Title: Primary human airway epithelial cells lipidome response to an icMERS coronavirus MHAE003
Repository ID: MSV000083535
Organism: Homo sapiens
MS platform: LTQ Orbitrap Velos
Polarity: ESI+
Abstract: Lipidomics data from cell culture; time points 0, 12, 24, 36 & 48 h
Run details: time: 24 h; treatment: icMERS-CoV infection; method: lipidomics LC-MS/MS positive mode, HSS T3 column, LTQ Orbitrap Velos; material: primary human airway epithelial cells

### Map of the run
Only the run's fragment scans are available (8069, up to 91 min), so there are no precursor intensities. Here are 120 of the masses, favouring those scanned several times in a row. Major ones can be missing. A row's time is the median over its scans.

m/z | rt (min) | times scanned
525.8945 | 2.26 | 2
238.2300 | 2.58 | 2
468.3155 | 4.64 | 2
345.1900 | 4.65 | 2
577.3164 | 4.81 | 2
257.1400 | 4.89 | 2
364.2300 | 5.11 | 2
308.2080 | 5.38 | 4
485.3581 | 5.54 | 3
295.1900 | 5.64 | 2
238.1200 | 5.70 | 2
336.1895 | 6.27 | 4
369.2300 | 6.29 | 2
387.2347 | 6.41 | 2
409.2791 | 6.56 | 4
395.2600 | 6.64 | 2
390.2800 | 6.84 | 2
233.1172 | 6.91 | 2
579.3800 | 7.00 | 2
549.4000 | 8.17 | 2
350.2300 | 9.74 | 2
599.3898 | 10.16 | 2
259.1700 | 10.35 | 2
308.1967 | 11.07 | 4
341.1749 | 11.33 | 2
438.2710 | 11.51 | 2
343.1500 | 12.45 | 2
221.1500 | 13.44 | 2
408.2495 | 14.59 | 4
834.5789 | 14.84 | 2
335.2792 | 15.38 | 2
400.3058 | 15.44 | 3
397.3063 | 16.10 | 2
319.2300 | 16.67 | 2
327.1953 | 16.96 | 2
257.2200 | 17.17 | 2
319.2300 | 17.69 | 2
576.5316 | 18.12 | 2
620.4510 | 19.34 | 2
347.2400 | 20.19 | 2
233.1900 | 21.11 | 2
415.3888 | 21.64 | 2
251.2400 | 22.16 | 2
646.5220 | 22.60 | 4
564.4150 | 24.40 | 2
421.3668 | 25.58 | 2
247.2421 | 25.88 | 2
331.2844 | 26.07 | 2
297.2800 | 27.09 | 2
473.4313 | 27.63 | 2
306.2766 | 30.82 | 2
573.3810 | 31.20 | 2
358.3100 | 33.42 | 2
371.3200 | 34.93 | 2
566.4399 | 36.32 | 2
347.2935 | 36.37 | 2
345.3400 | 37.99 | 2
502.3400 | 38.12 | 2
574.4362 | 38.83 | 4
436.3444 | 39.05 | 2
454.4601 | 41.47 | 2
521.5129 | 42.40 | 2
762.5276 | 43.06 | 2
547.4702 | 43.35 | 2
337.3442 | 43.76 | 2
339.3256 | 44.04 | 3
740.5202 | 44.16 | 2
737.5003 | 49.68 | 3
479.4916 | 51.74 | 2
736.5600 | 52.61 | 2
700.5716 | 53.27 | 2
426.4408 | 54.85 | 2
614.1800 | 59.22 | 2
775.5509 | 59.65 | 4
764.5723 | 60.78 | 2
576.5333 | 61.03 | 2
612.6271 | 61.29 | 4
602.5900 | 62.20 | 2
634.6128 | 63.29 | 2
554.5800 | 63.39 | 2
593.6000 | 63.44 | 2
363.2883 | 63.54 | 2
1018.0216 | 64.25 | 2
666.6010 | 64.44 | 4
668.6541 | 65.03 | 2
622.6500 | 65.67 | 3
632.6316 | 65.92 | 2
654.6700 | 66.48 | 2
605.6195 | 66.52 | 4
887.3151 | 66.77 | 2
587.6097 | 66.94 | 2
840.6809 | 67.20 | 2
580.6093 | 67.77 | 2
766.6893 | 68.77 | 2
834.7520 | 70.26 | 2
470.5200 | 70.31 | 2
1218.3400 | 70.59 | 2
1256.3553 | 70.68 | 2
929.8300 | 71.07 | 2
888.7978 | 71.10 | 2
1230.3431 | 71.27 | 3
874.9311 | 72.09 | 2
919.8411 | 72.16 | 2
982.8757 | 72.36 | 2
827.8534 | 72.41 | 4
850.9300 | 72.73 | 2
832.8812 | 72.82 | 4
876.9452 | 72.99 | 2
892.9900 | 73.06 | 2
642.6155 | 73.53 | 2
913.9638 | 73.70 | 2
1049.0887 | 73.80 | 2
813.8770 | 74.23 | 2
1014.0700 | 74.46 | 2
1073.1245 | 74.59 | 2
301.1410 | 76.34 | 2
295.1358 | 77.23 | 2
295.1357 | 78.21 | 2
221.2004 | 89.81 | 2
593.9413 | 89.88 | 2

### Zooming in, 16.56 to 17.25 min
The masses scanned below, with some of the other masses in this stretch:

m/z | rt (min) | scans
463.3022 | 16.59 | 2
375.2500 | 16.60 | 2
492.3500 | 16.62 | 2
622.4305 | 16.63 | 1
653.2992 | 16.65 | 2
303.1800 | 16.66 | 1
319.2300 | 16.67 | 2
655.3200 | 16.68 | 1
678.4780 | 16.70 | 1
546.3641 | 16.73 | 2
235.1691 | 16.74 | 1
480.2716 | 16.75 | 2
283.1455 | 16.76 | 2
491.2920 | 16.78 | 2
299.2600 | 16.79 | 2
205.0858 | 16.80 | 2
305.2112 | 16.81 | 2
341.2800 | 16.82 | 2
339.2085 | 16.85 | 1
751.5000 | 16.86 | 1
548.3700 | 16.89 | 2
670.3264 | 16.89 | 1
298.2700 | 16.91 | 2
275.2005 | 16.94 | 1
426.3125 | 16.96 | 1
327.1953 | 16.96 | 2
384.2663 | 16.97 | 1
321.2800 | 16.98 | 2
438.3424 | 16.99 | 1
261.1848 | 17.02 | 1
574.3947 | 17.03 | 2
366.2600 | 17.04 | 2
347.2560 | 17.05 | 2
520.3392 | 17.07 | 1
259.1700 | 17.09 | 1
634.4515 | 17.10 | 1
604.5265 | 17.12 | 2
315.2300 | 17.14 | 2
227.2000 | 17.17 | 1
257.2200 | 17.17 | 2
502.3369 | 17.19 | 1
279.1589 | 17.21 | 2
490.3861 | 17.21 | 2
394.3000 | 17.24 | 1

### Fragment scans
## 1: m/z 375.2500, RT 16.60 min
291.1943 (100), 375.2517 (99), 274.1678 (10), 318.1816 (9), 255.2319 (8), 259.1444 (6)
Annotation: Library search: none. Ranked ion formulas (unconfirmed): C21H36NaO4+, score 0.09.

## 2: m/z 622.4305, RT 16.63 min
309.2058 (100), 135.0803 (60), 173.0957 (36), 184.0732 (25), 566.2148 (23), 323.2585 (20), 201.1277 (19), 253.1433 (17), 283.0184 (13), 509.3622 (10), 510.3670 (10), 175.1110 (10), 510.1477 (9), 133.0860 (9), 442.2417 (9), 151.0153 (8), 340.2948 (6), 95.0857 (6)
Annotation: C35H60NO8+; most likely C35H56O8 as [M+NH4]+. No structure assigned. Class: Benzene and substituted derivatives.
Annotated peaks:
- 95.0857 C7H11+
- 135.0803 C9H11O+
- 173.0957 C12H13O+
- 175.1110 C12H15O+
- 201.1277 C14H17O+
- 253.1433 C14H21O4+
- 309.2058 C18H29O4+
- 323.2585 C20H35O3+
- 442.2417 C22H36NO8+
- 509.3622 C33H49O4+

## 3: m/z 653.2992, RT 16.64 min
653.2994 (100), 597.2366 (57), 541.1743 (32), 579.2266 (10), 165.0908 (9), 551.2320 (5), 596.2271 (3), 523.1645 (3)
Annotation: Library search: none. Ranked ion formulas (unconfirmed): C29H49O16+, score 0.86. Top candidate: [M+H]+ of C29H48O16. Under C29H49O16+: assigned ions: 597.2366 C25H41O16+, 579.2266 C25H39O15+, 551.2320 C24H39O14+, 541.1743 C21H33O16+, 523.1645 C21H31O15+, 165.0908 C10H13O2+. Mass differences fit C4H8 to 597.2366.

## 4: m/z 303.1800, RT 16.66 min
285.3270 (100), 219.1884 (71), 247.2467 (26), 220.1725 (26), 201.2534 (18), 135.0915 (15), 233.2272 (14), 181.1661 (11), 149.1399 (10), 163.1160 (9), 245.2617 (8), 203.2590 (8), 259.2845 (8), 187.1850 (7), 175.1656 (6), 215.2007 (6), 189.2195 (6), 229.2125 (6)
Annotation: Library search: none. Formula: undetermined. Fragments with one fitting formula: 149.1399 C5H17N4O+, 135.0915 C8H11N2+.

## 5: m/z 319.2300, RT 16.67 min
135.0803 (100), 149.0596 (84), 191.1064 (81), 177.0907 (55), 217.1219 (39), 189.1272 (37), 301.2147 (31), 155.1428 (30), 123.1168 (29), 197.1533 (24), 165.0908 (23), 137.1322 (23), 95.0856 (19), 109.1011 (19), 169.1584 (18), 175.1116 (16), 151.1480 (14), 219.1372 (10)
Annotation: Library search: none. Formula: undetermined. Fragments with one fitting formula: 109.1011 C8H13+, 95.0856 C7H11+.

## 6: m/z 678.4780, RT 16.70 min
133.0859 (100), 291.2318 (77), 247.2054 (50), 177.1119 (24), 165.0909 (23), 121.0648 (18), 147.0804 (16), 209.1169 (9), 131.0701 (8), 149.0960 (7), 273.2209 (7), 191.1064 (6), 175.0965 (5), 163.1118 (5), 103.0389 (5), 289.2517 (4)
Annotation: [M+NH4]+ of C35H64O11; a weak lead is CCCCCCCCCc1ccc(OCCOCCOCCOCCOCCOCCOCCOCCOCCOCCO)cc1 or something close to it. Class: Phenol ethers.
Possible structures for C35H64O11 [M+NH4]+ (probability):
- CCCCCCCCCc1ccc(OCCOCCOCCOCCOCCOCCOCCOCCOCCOCCO)cc1, p=34%
- CC(C)CC(C)CC(C)c1ccc(OCCOCCOCCOCCOCCOCCOCCOCCOCCOCCO)cc1, p=6%
- CCC(C)CCC(CC)c1ccc(OCCOCCOCCOCCOCCOCCOCCOCCOCCOCCO)cc1, p=6%
- CCCCCCC(C)(C)c1ccc(OCCOCCOCCOCCOCCOCCOCCOCCOCCOCCO)cc1, p=4%
- CC(C)CCCCCCc1ccc(OCCOCCOCCOCCOCCOCCOCCOCCOCCOCCO)cc1, p=3%
- none of these, p=47%
Annotated peaks:
- 103.0389 C4H7O3+
- 121.0648 C8H9O+
- 131.0701 C6H11O3+
- 133.0859 C6H13O3+
- 147.0804 C10H11O+
- 149.0960 C10H13O+
- 163.1118 C11H15O+
- 165.0909 C10H13O2+
- 175.0965 C8H15O4+
- 177.1119 C8H17O4+
- 191.1064 C12H15O2+
- 209.1169 C12H17O3+
- 247.2054 C17H27O+
- 273.2209 C19H29O+
- 289.2517 C20H33O+
- 291.2318 C19H31O2+

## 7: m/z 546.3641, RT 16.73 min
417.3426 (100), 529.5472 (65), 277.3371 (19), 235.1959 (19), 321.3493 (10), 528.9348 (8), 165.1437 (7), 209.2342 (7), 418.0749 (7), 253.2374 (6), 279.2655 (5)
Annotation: The ion is C28H52NO9+. This scan alone may not settle the call.

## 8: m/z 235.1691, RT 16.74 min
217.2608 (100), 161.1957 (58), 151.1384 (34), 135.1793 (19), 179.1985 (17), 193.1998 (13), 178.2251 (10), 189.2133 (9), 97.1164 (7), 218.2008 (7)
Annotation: The ion is C15H23O2+. This scan alone may not settle the call. Some main peaks are unassigned, so the spectrum may be mixed.

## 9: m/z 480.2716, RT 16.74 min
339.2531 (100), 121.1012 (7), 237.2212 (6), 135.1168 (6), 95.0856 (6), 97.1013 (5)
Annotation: The ion is C22H43NO8P+. Class: Glycerophospholipids.
Annotated peaks:
- 95.0856 C7H11+
- 97.1013 C7H13+
- 121.1012 C9H13+
- 135.1168 C10H15+
- 237.2212 C16H29O+
- 339.2531 C20H35O4+

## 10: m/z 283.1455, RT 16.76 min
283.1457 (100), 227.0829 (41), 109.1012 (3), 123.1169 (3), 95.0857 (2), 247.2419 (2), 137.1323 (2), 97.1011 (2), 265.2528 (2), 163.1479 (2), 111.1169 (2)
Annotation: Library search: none. Ranked ion formulas (unconfirmed): C16H24ClO2+, score 0.09. Mass differences fit C4H8 to 227.0829. Fragments with one fitting formula: 137.1323 C10H17+, 123.1169 C9H15+, 109.1012 C8H13+, 97.1011 C7H13+, 95.0857 C7H11+.

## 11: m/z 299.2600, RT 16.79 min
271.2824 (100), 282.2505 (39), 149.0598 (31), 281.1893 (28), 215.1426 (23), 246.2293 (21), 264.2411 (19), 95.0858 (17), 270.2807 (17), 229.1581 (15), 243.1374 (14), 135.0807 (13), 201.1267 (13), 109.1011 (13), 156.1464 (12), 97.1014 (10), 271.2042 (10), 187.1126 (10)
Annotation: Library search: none. Formula: undetermined. Fragments with one fitting formula: 109.1011 C8H13+, 97.1014 C7H13+, 95.0858 C7H11+.

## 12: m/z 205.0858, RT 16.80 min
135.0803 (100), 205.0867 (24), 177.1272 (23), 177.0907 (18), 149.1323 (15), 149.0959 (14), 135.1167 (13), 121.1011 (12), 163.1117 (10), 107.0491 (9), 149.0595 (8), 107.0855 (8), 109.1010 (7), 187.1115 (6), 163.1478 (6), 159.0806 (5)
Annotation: The ion is C12H13O3+.
Annotated peaks:
- 107.0491 C7H7O+
- 107.0855 C8H11+
- 121.1011 C9H13+
- 135.0803 C9H11O+
- 149.0595 C9H9O2+
- 149.0959 C10H13O+
- 159.0806 C11H11O+
- 177.0907 C11H13O2+
- 205.0867 precursor

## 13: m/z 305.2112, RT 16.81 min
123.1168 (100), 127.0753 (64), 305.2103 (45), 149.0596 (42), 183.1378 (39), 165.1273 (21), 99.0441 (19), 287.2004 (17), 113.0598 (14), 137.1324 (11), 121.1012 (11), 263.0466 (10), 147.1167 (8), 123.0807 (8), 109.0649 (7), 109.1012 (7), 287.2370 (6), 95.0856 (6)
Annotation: The ion is C19H29O3+.
Annotated peaks:
- 95.0856 C7H11+
- 99.0441 C5H7O2+
- 109.0649 C7H9O+
- 109.1012 C8H13+
- 113.0598 C6H9O2+
- 121.1012 C9H13+
- 123.0807 C8H11O+
- 123.1168 C9H15+
- 127.0753 C7H11O2+
- 137.1324 C10H17+
- 147.1167 C11H15+
- 149.0596 C9H9O2+
- 165.1273 C11H17O+
- 183.1378 C11H19O2+
- 287.2004 C19H27O2+
- 305.2103 precursor

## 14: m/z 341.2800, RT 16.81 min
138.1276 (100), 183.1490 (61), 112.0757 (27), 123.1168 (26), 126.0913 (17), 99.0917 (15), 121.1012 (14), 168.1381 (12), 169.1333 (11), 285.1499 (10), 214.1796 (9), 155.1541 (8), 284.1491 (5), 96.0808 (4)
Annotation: Best ion formula, uncertain: C19H37N2O3+.
Annotated peaks:
- 96.0808 C6H10N+
- 99.0917 C5H11N2+
- 112.0757 C6H10NO+
- 121.1012 C9H13+
- 123.1168 C9H15+
- 126.0913 C7H12NO+
- 138.1276 C9H16N+
- 155.1541 C9H19N2+
- 168.1381 C10H18NO+
- 169.1333 C9H17N2O+
- 183.1490 C10H19N2O+
- 214.1796 C12H24NO2+

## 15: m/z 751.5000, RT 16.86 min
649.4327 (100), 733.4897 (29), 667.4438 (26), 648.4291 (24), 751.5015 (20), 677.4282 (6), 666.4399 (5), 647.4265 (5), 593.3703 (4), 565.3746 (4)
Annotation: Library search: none. Ranked ion formulas (unconfirmed): C41H72N2O8P+, score 0.43. Mass differences fit H2O to 733.4897.

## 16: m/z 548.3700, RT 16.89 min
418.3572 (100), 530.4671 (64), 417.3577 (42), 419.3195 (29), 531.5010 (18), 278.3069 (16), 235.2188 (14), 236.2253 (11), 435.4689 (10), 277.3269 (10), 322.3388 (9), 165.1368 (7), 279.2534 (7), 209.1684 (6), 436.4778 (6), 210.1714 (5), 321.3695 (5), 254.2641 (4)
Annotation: Best ion formula, uncertain: C28H55NO7P+. This scan alone may not settle the call.

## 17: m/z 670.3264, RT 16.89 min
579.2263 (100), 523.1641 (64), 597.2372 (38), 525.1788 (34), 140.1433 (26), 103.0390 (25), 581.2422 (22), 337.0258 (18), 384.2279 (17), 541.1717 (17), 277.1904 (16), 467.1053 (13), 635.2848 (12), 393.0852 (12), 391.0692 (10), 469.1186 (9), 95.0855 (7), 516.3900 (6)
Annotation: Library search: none. Formula: undetermined. Fragments with one fitting formula: 140.1433 C9H18N+, 103.0390 C4H7O3+, 95.0855 C7H11+.

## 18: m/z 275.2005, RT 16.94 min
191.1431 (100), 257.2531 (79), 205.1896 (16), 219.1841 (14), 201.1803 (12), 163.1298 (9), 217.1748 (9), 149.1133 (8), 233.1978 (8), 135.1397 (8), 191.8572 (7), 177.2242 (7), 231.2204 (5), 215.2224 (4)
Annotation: Best ion formula, uncertain: C18H27O2+. This scan alone may not settle the call.

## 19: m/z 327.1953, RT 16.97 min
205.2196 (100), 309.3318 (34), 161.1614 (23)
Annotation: The ion is C21H27O3+. This scan alone may not settle the call. Some main peaks are unassigned, so the spectrum may be mixed.

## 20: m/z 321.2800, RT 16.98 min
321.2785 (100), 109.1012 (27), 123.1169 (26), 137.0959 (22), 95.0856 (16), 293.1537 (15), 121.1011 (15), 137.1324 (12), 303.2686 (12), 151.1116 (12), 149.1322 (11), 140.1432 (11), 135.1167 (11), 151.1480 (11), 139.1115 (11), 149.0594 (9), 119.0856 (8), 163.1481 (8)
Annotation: Best ion formula, uncertain: C21H37O2+.
Annotated peaks:
- 95.0856 C7H11+
- 109.1012 C8H13+
- 119.0856 C9H11+
- 121.1011 C9H13+
- 123.1169 C9H15+
- 135.1167 C10H15+
- 137.0959 C9H13O+
- 137.1324 C10H17+
- 139.1115 C9H15O+
- 149.1322 C11H17+
- 151.1116 C10H15O+
- 151.1480 C11H19+
- 163.1481 C12H19+
- 303.2686 C21H35O+
- 321.2785 precursor

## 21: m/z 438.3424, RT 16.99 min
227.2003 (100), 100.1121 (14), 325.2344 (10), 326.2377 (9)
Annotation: [M+NH4]+ of C22H44O7; a weak lead is CCCCCCCCCCCC(=O)OCCOCCOCCOCCOCCO or something close to it. Class: Fatty Acyls.
Annotated peaks:
- 227.2003 C14H27O2+

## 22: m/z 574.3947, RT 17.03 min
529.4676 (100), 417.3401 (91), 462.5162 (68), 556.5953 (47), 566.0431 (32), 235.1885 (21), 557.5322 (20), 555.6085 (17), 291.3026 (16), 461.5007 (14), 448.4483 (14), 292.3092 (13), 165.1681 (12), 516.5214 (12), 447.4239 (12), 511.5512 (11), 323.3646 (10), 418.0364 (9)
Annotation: Best ion formula, uncertain: C30H56NO9+. This scan alone may not settle the call. Some main peaks are unassigned, so the spectrum may be mixed.

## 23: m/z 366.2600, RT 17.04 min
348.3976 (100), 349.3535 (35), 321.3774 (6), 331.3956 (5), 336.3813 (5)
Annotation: Best ion formula, uncertain: C21H36NO4+. This scan alone may not settle the call. Some main peaks are unassigned, so the spectrum may be mixed.

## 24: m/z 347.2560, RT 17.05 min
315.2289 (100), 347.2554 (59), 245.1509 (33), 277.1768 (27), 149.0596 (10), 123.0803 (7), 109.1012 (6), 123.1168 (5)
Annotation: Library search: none. Ranked ion formulas (unconfirmed): C20H36NaO3+, score 0.08. Mass differences fit CH4O to 315.2289. Fragments with one fitting formula: 123.1168 C9H15+, 109.1012 C8H13+.

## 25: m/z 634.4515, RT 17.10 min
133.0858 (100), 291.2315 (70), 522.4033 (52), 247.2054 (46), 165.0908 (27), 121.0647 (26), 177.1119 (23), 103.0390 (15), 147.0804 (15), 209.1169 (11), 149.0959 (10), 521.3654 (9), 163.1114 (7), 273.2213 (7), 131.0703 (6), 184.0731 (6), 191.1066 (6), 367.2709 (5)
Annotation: The ion is C33H64NO10+. Class: Phenol ethers.
Annotated peaks:
- 103.0390 C4H7O3+
- 121.0647 C8H9O+
- 131.0703 C6H11O3+
- 133.0858 C6H13O3+
- 147.0804 C10H11O+
- 149.0959 C10H13O+
- 163.1114 C11H15O+
- 165.0908 C10H13O2+
- 177.1119 C8H17O4+
- 191.1066 C12H15O2+
- 209.1169 C12H17O3+
- 247.2054 C17H27O+
- 273.2213 C19H29O+
- 291.2315 C19H31O2+
- 521.3654 C27H53O9+
- 522.4033 C27H56NO8+

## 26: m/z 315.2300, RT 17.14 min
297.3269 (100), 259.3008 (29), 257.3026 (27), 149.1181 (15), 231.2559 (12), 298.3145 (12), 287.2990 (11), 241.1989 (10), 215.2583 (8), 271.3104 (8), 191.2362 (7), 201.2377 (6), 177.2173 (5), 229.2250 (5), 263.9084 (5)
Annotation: Best ion formula, uncertain: C21H31O2+. This scan alone may not settle the call.

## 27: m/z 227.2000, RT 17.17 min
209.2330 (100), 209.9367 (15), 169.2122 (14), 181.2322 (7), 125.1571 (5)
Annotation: C14H27O2+; most likely C14H26O2 as [M+H]+. No structure assigned. Some main peaks are unassigned, so the spectrum may be mixed.

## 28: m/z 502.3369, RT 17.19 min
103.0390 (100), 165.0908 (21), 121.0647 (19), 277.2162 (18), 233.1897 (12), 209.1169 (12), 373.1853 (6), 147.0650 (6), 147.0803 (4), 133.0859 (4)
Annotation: Tentatively CC(C)(C)CC(C)(C)c1ccc(OCCOCCOCCOCCOCCOCC(=O)O)cc1 (C26H44O8, [M+NH4]+). Class: Benzene and substituted derivatives.
Possible structures for C26H44O8 [M+NH4]+ (probability):
- CC(C)(C)CC(C)(C)c1ccc(OCCOCCOCCOCCOCCOCC(=O)O)cc1, p=68%
- CCCCCC(C)(C)c1ccc(OCCOCCOCCOCCOCCOCC(=O)O)cc1, p=5%
- CCCCCCCCc1ccc(OCCOCCOCCOCCOCCOCC(=O)O)cc1, p=4%
- none of these, p=23%
Annotated peaks:
- 103.0390 C4H7O3+
- 121.0647 C8H9O+
- 133.0859 C6H13O3+
- 147.0650 C6H11O4+
- 147.0803 C10H11O+
- 165.0908 C10H13O2+
- 209.1169 C12H17O3+
- 233.1897 C16H25O+
- 277.2162 C18H29O2+
- 373.1853 C18H29O8+

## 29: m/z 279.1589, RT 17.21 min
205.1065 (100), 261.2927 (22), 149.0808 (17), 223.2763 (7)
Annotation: The ion is C16H23O4+. This scan alone may not settle the call. Some main peaks are unassigned, so the spectrum may be mixed.

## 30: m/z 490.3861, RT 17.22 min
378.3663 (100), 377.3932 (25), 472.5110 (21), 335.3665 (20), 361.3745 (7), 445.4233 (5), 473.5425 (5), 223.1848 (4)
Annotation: Best ion formula, uncertain: C30H52NO4+.

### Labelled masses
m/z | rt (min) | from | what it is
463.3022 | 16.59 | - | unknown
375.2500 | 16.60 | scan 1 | unknown
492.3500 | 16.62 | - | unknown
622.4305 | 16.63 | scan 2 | probably C35H56O8 [M+NH4]+
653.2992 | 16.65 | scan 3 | unknown
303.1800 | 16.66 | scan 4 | unknown
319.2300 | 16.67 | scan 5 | unknown
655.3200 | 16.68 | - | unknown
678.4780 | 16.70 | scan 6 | tentatively CCCCCCCCCc1ccc(OCCOCCOCCOCCOCCOCCOCCOCCOCCOCCO)cc1 or an isomer, C35H64O11 [M+NH4]+, usually a lab contaminant
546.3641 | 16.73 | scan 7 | probably C28H52NO9+
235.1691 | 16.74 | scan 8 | probably C15H23O2+ (the spectrum may be mixed)
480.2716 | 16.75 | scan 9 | C22H43NO8P+
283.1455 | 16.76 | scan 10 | unknown
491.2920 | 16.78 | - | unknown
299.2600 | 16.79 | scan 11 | unknown
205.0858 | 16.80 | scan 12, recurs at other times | C12H13O3+ (perhaps background, or a peak's tail)
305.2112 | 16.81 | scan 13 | C19H29O3+
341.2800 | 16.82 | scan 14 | tentatively C19H37N2O3+
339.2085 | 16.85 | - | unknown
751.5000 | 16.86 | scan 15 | unknown
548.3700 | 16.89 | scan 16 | tentatively C28H55NO7P+
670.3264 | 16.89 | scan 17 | unknown
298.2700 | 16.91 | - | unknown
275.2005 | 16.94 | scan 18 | tentatively C18H27O2+
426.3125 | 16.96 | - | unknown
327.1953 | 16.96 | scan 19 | probably C21H27O3+ (the spectrum may be mixed)
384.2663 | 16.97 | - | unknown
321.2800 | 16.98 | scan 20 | tentatively C21H37O2+
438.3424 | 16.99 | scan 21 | tentatively CCCCCCCCCCCC(=O)OCCOCCOCCOCCOCCO or an isomer, C22H44O7 [M+NH4]+, usually a lab contaminant
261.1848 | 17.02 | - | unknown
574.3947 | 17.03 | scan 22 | tentatively C30H56NO9+ (the spectrum may be mixed)
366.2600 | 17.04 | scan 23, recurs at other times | tentatively C21H36NO4+ (the spectrum may be mixed) (perhaps background, or a peak's tail)
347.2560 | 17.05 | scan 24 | unknown
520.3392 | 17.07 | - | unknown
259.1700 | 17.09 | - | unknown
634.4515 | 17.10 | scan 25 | C33H64NO10+
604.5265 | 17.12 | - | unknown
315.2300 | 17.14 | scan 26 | tentatively C21H31O2+
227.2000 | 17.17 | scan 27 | probably C14H26O2 [M+H]+ (the spectrum may be mixed)
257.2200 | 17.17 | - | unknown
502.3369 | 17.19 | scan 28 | tentatively CC(C)(C)CC(C)(C)c1ccc(OCCOCCOCCOCCOCCOCC(=O)O)cc1, C26H44O8 [M+NH4]+, usually a lab contaminant
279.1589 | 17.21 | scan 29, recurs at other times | probably C16H23O4+ (the spectrum may be mixed) (perhaps background, or a peak's tail)
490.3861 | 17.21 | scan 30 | tentatively C30H52NO4+
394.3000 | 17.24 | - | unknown